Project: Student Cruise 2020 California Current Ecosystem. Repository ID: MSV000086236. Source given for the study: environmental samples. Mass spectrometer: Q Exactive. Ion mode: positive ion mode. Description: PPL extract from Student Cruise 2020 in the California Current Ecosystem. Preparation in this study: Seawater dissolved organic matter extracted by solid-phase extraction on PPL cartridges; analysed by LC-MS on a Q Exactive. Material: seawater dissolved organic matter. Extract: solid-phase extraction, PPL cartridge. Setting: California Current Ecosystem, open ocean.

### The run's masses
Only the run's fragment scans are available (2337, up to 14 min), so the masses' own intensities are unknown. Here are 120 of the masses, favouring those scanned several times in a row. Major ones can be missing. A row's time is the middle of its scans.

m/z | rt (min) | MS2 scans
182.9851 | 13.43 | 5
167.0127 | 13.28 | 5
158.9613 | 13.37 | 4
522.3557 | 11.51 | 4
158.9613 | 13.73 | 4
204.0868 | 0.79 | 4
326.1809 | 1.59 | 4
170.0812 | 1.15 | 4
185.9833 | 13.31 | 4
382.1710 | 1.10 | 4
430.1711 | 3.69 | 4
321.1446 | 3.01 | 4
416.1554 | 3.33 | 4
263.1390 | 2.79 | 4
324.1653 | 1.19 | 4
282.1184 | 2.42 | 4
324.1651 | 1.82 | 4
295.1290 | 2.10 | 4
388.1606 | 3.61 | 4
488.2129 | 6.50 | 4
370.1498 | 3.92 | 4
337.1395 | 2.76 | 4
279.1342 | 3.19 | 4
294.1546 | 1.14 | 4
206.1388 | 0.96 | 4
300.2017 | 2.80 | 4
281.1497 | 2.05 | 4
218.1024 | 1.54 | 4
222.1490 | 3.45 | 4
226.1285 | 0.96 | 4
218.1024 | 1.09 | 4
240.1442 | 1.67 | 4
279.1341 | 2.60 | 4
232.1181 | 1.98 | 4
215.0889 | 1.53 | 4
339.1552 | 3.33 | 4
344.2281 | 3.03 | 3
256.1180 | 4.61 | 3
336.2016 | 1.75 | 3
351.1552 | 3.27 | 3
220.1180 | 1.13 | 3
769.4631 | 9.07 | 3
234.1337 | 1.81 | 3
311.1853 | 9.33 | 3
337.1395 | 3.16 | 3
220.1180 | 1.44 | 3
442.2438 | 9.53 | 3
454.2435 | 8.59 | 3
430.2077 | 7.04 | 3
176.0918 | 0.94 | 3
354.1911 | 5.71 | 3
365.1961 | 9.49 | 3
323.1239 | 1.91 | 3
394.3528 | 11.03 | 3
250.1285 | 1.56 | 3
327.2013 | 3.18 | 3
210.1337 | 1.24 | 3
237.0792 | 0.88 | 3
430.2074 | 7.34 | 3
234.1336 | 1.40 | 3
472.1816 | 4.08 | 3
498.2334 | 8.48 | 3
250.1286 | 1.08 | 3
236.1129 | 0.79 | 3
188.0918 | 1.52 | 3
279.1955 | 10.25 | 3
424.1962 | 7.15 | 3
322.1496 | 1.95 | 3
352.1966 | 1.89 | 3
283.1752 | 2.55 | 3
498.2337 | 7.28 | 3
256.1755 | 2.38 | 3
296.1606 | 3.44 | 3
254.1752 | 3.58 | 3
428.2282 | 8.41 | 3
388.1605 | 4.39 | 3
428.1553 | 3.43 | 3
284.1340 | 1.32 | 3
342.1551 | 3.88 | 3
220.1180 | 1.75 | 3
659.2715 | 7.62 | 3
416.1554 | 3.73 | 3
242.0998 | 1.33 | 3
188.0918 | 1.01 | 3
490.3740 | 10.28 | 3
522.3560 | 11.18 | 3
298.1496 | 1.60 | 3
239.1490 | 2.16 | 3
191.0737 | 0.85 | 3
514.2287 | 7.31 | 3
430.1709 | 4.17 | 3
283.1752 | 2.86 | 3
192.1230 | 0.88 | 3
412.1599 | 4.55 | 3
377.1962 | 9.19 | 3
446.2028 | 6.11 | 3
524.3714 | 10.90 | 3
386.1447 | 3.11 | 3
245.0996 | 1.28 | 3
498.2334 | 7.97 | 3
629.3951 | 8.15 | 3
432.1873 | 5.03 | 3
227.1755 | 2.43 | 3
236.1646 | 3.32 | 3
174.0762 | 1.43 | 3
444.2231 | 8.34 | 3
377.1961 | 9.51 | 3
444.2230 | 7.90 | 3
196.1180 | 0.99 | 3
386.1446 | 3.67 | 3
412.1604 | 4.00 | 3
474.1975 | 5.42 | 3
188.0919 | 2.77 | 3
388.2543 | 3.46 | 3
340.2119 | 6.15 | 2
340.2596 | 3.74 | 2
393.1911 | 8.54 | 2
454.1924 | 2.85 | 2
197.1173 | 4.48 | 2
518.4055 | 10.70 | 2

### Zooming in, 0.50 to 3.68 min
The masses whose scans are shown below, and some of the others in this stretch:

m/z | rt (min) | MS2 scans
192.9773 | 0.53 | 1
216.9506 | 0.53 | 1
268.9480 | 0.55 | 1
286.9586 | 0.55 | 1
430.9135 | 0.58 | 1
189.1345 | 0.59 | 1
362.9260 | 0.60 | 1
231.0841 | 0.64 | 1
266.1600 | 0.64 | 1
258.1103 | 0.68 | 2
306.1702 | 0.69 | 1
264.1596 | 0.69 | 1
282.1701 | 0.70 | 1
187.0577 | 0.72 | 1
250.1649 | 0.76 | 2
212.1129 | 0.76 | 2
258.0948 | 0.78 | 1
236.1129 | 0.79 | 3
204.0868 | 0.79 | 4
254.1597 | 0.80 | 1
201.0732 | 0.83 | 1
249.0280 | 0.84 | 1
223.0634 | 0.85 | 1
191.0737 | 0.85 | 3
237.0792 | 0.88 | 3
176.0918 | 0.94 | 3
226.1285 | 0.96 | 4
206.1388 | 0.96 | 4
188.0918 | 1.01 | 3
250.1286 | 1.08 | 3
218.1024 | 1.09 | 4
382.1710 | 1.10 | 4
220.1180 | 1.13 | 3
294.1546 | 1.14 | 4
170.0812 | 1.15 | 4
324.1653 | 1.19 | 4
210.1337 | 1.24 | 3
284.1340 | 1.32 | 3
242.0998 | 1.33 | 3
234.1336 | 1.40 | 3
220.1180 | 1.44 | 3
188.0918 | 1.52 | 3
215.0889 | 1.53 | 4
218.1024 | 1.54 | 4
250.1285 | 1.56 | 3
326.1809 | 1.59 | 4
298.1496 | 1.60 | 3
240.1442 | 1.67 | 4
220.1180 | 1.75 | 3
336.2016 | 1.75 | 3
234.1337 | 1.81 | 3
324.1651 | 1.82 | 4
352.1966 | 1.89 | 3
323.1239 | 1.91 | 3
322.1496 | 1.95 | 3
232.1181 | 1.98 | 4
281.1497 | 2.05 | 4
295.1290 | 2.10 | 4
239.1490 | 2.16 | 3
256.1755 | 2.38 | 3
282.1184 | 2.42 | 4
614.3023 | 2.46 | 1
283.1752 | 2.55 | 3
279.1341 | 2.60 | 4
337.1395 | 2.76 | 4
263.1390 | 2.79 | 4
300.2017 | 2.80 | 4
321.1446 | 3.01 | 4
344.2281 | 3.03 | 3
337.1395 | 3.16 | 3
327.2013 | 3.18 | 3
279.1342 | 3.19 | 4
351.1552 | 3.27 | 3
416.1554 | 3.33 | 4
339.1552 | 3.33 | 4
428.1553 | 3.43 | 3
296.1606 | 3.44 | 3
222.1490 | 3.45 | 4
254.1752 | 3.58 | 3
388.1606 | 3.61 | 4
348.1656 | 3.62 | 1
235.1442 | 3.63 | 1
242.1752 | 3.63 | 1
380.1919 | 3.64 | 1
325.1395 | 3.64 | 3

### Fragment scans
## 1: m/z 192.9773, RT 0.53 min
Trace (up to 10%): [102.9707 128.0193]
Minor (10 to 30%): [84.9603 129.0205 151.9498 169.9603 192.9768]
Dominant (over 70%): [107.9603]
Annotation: Probably not a sample metabolite as such: calcium adduct ion, CaC3H4N3O3Na+.

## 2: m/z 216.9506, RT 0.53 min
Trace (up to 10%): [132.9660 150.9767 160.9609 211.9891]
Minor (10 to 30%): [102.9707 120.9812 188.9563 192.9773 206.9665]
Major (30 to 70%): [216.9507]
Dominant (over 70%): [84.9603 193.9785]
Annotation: Likely inorganic or metal-containing ion.

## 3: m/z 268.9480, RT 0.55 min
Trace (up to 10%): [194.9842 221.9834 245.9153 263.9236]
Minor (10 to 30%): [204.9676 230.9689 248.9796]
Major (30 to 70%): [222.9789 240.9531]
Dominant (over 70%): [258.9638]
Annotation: Likely inorganic or metal-containing ion.

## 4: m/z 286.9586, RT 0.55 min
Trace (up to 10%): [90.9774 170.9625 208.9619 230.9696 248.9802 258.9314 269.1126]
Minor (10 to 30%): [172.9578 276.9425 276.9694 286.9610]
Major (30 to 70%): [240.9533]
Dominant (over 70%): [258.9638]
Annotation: Likely inorganic or metal-containing ion.

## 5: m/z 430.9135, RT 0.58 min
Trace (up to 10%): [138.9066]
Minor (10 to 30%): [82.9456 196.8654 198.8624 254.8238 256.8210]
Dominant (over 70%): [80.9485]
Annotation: Likely salt cluster ion.

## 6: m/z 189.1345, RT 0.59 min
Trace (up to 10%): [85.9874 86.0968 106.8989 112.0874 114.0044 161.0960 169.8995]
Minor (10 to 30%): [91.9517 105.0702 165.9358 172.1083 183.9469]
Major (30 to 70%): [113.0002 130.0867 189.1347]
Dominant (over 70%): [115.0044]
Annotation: The ion is C7H17N4O2+. A better scan would help confirm this. Some main peaks are unassigned, so the spectrum may be mixed.

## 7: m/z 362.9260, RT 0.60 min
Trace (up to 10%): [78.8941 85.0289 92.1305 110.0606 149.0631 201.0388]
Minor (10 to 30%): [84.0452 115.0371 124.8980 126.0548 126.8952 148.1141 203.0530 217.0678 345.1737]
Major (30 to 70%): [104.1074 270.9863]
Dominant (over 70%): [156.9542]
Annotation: Likely salt cluster ion. A better scan would help confirm this.

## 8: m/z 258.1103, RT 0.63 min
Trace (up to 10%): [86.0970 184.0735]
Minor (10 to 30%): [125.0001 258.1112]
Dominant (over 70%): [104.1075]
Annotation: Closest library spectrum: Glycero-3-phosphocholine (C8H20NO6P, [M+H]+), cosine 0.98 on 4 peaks; too weak to name it. Ranked ion formulas (unconfirmed): C8H21NO6P+, score 0.75; C10H21KNO4+, score 0.14. If C8H21NO6P+: assigned product ions: 184.0735 C5H15NO4P+, 125.0001 C2H6O4P+, 104.1075 C5H14NO+, 86.0970 C5H12N+.

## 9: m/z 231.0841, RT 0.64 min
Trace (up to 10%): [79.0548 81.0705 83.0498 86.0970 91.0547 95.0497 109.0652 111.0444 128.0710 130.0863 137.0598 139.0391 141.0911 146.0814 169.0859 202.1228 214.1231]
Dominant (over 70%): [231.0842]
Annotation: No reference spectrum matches. No formula scored well. By mass alone: 128.0710 C6H10NO2+, 95.0497 C6H7O+, 91.0547 C7H7+, 81.0705 C6H9+, 79.0548 C6H7+. Possible markers: 91.0547 (benzyl or tropylium).

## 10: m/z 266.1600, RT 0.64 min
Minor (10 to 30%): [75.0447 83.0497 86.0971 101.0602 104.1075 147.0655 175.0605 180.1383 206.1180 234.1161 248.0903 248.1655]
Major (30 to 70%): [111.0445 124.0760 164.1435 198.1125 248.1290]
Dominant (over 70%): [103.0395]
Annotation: Tentative composition C11H24NO6+.
Peaks: 198.1125 = C10H16NO3+; 147.0655 = C6H11O4+; 124.0760 = C7H10NO+; 111.0445 = C6H7O2+; 104.1075 = C5H14NO+; 103.0395 = C4H7O3+; 101.0602 = C5H9O2+; 86.0971 = C5H12N+; 83.0497 = C5H7O+; 75.0447 = C3H7O2+

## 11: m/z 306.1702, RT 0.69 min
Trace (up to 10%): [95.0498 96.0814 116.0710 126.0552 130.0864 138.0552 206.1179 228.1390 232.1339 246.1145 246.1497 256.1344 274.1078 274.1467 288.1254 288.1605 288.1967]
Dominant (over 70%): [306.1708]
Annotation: Tentative composition C17H24NO4+.
Peaks: 306.1708 = C17H24NO4+ (precursor); 288.1605 = C17H22NO3+ loss of H2O; 256.1344 = C16H18NO2+; 246.1497 = C15H20NO2+ loss of C2H4O2; 232.1339 = C14H18NO2+ loss of C3H6O2; 228.1390 = C15H18NO+ loss of C2H6O3; 206.1179 = C12H16NO2+; 138.0552 = C7H8NO2+; 130.0864 = C6H12NO2+; 126.0552 = C6H8NO2+; 116.0710 = C5H10NO2+; 96.0814 = C6H10N+; 95.0498 = C6H7O+
Candidates for C17H23NO4 [M+H]+, with the chance of each: 0.26 COC1CC=C2CCN3CCCC4(O)COC(=O)C=C4C23C1; 0.07 CC1=CC(C2CCC3C4C(CCCN23)OC(=O)C4C)OC1=O; 0.07 COC1CC=C2CCN3CCCC4(CO)OC(=O)C=C4C23C1; 0.60 none of these

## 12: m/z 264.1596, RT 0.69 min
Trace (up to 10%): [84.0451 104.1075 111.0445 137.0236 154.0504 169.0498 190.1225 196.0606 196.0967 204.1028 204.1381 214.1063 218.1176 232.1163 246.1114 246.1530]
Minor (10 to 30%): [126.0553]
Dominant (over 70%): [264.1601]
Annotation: Tentative composition C15H22NO3+.
Peaks: 264.1601 = C15H22NO3+ (precursor); 218.1176 = C13H16NO2+ loss of C2H6O; 204.1381 = C13H18NO+ loss of C2H4O2; 204.1028 = C12H14NO2+ loss of C3H8O; 196.0967 = C10H14NO3+ loss of C5H8; 190.1225 = C12H16NO+ loss of C3H6O2; 154.0504 = C7H8NO3+; 137.0236 = C7H5O3+; 126.0553 = C6H8NO2+; 111.0445 = C6H7O2+; 104.1075 = C5H14NO+; 84.0451 = C4H6NO+

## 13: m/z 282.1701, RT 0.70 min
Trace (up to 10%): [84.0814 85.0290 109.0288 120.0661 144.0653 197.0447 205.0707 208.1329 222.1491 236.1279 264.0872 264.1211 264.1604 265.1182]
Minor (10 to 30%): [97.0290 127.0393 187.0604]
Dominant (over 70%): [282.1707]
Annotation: The ion is C15H24NO4+.
Peaks: 282.1707 = C15H24NO4+ (precursor); 264.1604 = C15H22NO3+ loss of H2O; 222.1491 = C13H20NO2+ loss of C2H4O2; 144.0653 = C6H10NO3+; 127.0393 = C6H7O3+; 120.0661 = C4H10NO3+; 109.0288 = C6H5O2+; 97.0290 = C5H5O2+; 85.0290 = C4H5O2+; 84.0814 = C5H10N+

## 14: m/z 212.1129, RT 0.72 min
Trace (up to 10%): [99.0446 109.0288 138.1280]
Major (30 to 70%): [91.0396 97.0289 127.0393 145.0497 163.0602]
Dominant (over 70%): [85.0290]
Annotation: Tentatively Methyl beta-galactoside, COC1OC(CO)C(O)C(O)C1O or a related isomer (C7H14O6, [M+NH4]+).
Peaks: 163.0602 = C6H11O5+; 145.0497 = C6H9O4+; 127.0393 = C6H7O3+; 109.0288 = C6H5O2+; 99.0446 = C5H7O2+; 97.0289 = C5H5O2+; 91.0396 = C3H7O3+; 85.0290 = C4H5O2+

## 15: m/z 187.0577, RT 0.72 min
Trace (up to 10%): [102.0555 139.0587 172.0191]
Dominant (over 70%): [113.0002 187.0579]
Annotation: Tentative composition C6H12NaO5+.

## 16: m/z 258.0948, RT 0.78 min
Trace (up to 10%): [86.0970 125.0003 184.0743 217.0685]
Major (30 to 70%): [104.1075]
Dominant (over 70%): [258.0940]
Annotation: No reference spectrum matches. Ranked ion formulas (unconfirmed): C15H16NOS+, score 0.54; C9H17NNaO6+, score 0.46. The first would be C15H15NOS as [M+H]+. By mass alone: 104.1075 C5H14NO+, 86.0970 C5H12N+. Possible markers: 104.1075 (choline).

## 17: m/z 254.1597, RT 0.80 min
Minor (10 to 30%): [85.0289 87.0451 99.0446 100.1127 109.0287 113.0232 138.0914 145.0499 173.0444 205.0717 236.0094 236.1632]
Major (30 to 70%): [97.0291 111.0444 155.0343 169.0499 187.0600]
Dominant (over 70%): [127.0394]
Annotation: Tentative composition C10H24NO6+. This spectrum alone may not be enough to confirm it.
Peaks: 127.0394 = C6H7O3+; 113.0232 = C5H5O3+; 111.0444 = C6H7O2+; 109.0287 = C6H5O2+; 99.0446 = C5H7O2+; 97.0291 = C5H5O2+; 87.0451 = C4H7O2+; 85.0289 = C4H5O2+
Candidates for C10H20O6 [M+NH4]+, with the chance of each: 0.10 2-[2-(2-methoxyethoxy)ethoxy]ethyl 2-methoxyacetate, COCCOCCOCCOC(=O)COC; 0.08 methyl 2-[2-[2-(2-methoxyethoxy)ethoxy]ethoxy]acetate, COCCOCCOCCOCC(=O)OC; 0.08 COCCOCCOCCOC(=O)C(C)O (in silico); 0.74 none of these

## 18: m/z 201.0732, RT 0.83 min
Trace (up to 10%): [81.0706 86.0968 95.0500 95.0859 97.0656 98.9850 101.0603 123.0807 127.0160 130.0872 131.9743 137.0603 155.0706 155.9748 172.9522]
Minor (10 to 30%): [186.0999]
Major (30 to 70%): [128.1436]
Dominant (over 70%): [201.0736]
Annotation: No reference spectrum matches. No formula scored well. By mass alone: 101.0603 C5H9O2+.

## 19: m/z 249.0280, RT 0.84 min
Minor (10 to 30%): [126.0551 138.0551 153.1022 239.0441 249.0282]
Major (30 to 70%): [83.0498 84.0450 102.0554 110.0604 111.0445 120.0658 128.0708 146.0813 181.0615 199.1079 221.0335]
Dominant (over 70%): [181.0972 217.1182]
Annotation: Probably not a sample metabolite as such: calcium adduct ion, CaC7H13O7+. A better scan would help confirm this.

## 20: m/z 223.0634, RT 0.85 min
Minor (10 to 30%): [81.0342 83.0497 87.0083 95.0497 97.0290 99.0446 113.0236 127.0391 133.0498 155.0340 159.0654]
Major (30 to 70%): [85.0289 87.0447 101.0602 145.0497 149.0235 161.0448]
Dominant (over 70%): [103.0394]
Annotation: Tentative composition C8H15O5S+.
Peaks: 161.0448 = C6H9O5+ loss of C2H6S; 159.0654 = C7H11O4+ loss of CH4OS; 155.0340 = C7H7O4+; 145.0497 = C6H9O4+ loss of C2H6OS; 133.0498 = C5H9O4+ loss of C3H6OS; 127.0391 = C6H7O3+; 113.0236 = C5H5O3+; 103.0394 = C4H7O3+; 101.0602 = C5H9O2+; 99.0446 = C5H7O2+; 97.0290 = C5H5O2+; 95.0497 = C6H7O+; 87.0447 = C4H7O2+; 87.0083 = C3H3O3+; 85.0289 = C4H5O2+; 83.0497 = C5H7O+; 81.0342 = C5H5O+

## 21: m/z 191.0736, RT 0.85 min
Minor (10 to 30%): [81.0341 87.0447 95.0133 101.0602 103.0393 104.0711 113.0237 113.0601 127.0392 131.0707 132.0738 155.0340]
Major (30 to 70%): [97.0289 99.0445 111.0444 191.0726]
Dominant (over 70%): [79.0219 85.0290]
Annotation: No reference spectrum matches. No formula scored well. By mass alone: 131.0707 C6H11O3+, 113.0601 C6H9O2+, 103.0393 C4H7O3+, 101.0602 C5H9O2+, 99.0445 C5H7O2+, 87.0447 C4H7O2+, 85.0290 C4H5O2+.

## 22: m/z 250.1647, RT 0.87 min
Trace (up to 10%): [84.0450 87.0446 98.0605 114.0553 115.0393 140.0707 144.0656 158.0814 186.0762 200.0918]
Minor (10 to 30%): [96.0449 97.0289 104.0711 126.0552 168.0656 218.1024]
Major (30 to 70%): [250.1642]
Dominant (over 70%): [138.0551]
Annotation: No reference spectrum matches. No formula scored well. By mass alone: 104.0711 C4H10NO2+.

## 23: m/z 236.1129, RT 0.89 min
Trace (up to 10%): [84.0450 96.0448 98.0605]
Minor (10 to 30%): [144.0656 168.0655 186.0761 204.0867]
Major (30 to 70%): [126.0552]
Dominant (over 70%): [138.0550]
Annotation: Level 2: Methyl 2-acetamido-2-deoxy-beta-D-glucopyranoside | C9H17NO6 | [M+H]+ | OC1C(O)C(CO)OC(OC)C1NC(C)=O.
Peaks: 204.0867 = C8H14NO5+ HexNAc oxonium; 186.0761 = C8H12NO4+; 168.0655 = C8H10NO3+; 144.0656 = C6H10NO3+ loss of C3H8O3; 138.0550 = C7H8NO2+; 126.0552 = C6H8NO2+; 96.0448 = C5H6NO+; 84.0450 = C4H6NO+

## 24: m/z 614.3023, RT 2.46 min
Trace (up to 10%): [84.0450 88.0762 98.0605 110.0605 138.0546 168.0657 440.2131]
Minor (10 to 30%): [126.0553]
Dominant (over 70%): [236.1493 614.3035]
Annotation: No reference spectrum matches. No formula scored well. By mass alone: 126.0553 C6H8NO2+, 110.0605 C6H8NO+, 98.0605 C5H8NO+, 84.0450 C4H6NO+.

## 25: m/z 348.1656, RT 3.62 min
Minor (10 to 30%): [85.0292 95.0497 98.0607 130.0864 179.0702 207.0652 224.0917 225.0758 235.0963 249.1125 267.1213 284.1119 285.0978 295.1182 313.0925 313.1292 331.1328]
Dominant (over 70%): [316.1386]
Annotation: Tentative composition C15H26NO8+.

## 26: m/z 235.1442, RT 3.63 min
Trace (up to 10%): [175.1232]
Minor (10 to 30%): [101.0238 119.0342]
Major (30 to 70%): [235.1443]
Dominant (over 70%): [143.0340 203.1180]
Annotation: Tentative composition C13H19N2O2+. Some main peaks are unassigned, so the spectrum may be mixed.

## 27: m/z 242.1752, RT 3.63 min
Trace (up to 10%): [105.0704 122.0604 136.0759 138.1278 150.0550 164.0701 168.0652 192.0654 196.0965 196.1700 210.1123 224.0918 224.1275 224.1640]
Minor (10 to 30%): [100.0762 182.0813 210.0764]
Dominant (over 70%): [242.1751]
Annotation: Tentative composition C13H24NO3+. Another ion of the same compound would help confirm this.

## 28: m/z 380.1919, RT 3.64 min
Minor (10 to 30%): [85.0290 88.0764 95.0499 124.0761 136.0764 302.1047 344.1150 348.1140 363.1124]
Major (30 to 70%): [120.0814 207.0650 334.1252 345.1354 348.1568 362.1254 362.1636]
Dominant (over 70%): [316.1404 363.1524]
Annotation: Likely formula C16H29NO9 ([M+H]+, ion C16H30NO9+). A better scan would help confirm this.
Peaks: 316.1404 = C14H22NO7+; 207.0650 = C11H11O4+; 136.0764 = C8H10NO+; 124.0761 = C7H10NO+; 120.0814 = C8H10N+; 95.0499 = C6H7O+; 88.0764 = C4H10NO+; 85.0290 = C4H5O2+

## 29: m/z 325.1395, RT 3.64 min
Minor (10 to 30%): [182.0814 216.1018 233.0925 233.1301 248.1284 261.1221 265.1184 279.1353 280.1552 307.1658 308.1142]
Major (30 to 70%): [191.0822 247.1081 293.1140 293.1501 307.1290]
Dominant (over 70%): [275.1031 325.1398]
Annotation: Likely formula C15H20N2O6 ([M+H]+, ion C15H21N2O6+). A better scan would help confirm this.
Peaks: 325.1398 = C15H21N2O6+ (precursor); 308.1142 = C15H18NO6+ loss of NH3; 307.1290 = C15H19N2O5+ loss of H2O; 293.1140 = C14H17N2O5+ loss of CH4O; 279.1353 = C14H19N2O4+ loss of CH2O2; 275.1031 = C14H15N2O4+; 265.1184 = C13H17N2O4+ loss of C2H4O2; 248.1284 = C14H18NO3+ loss of CH3NO3; 247.1081 = C13H15N2O3+ loss of C2H6O3; 233.1301 = C13H17N2O2+ loss of C2H4O4; 233.0925 = C12H13N2O3+ loss of C3H8O3; 216.1018 = C13H14NO2+; 191.0822 = C10H11N2O2+; 182.0814 = C9H12NO3+

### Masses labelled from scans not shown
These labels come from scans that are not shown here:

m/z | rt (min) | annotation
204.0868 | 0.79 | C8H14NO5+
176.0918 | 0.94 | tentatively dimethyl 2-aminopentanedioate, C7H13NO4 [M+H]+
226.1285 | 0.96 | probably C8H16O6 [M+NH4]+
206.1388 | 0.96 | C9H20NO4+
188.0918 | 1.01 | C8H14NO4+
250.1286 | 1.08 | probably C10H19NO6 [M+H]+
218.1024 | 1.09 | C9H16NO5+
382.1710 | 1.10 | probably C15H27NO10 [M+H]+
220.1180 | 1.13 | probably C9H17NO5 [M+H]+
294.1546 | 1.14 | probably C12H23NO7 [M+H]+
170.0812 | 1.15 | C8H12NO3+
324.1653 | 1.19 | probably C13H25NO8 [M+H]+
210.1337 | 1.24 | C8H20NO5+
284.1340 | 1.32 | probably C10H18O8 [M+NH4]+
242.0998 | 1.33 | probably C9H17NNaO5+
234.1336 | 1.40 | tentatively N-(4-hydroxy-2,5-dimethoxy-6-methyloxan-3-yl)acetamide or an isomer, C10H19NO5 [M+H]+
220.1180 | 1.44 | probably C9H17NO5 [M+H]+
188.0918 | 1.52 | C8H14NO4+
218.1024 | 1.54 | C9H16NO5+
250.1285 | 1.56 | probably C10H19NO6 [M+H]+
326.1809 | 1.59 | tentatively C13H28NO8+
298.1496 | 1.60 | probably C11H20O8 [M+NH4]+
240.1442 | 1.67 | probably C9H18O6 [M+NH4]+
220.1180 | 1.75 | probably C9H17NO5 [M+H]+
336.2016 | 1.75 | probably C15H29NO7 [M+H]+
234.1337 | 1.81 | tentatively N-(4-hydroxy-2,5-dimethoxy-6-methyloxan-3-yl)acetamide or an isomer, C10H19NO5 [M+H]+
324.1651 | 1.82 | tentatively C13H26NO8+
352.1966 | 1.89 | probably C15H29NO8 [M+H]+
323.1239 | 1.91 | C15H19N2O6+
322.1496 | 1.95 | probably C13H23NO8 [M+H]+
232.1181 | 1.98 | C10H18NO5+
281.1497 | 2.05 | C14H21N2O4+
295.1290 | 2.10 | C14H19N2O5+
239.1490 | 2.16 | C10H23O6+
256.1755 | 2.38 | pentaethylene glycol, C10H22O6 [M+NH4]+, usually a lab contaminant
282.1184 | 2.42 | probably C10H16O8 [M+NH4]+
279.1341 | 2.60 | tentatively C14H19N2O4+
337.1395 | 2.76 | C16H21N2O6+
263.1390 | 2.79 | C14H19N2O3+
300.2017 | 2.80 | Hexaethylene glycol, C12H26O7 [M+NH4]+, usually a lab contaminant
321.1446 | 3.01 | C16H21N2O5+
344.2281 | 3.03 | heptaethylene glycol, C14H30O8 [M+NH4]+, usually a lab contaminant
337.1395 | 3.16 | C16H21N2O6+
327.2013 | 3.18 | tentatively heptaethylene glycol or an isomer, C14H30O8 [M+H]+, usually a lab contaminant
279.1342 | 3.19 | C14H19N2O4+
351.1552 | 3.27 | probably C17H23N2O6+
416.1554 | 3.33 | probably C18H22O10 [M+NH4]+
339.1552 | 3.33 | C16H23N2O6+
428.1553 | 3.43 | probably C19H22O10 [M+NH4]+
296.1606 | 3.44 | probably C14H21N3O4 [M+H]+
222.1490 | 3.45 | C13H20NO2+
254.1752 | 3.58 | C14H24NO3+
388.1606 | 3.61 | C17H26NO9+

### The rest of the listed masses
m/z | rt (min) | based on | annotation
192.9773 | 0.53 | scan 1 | probably a calcium adduct ion
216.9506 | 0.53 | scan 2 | probably an inorganic or metal-containing ion
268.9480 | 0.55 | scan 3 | probably an inorganic or metal-containing ion
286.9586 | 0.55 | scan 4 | probably an inorganic or metal-containing ion
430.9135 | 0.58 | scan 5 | probably a salt cluster ion
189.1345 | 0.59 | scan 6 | probably C7H17N4O2+ (the spectrum may be mixed)
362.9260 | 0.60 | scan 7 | probably a salt cluster ion
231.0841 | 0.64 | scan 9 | unknown
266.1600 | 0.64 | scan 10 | tentatively C11H24NO6+
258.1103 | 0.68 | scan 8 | unknown
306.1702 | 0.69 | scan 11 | tentatively C17H24NO4+
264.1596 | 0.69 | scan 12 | tentatively C15H22NO3+
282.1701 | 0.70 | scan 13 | C15H24NO4+
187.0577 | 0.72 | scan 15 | tentatively C6H12NaO5+
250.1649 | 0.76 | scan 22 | unknown
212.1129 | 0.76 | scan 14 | tentatively Methyl beta-galactoside or an isomer, C7H14O6 [M+NH4]+
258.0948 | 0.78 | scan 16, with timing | probably [M+Na]+ of the molecule that gives 236.1129 (C9H17NO6)
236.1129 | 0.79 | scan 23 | putatively Methyl 2-acetamido-2-deoxy-beta-D-glucopyranoside, C9H17NO6 [M+H]+
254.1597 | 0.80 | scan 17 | tentatively C10H24NO6+
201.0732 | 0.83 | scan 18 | unknown
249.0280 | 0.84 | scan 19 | probably a calcium adduct ion
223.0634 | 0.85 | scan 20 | tentatively C8H15O5S+
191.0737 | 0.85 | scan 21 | unknown
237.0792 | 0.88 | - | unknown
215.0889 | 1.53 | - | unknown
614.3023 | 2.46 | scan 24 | unknown
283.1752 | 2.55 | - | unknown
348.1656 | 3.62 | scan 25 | tentatively C15H26NO8+
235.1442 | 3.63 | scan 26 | tentatively C13H19N2O2+ (the spectrum may be mixed)
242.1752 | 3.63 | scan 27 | tentatively C13H24NO3+
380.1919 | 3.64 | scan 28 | probably C16H29NO9 [M+H]+
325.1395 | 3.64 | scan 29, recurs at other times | probably C15H20N2O6 [M+H]+ (perhaps background, or a peak's tail)

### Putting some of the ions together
- At 0.79 min, 2 masses probably come from one molecule, putatively Methyl 2-acetamido-2-deoxy-beta-D-glucopyranoside (C9H17NO6): 236.1129 [M+H]+ and 258.0948 [M+Na]+.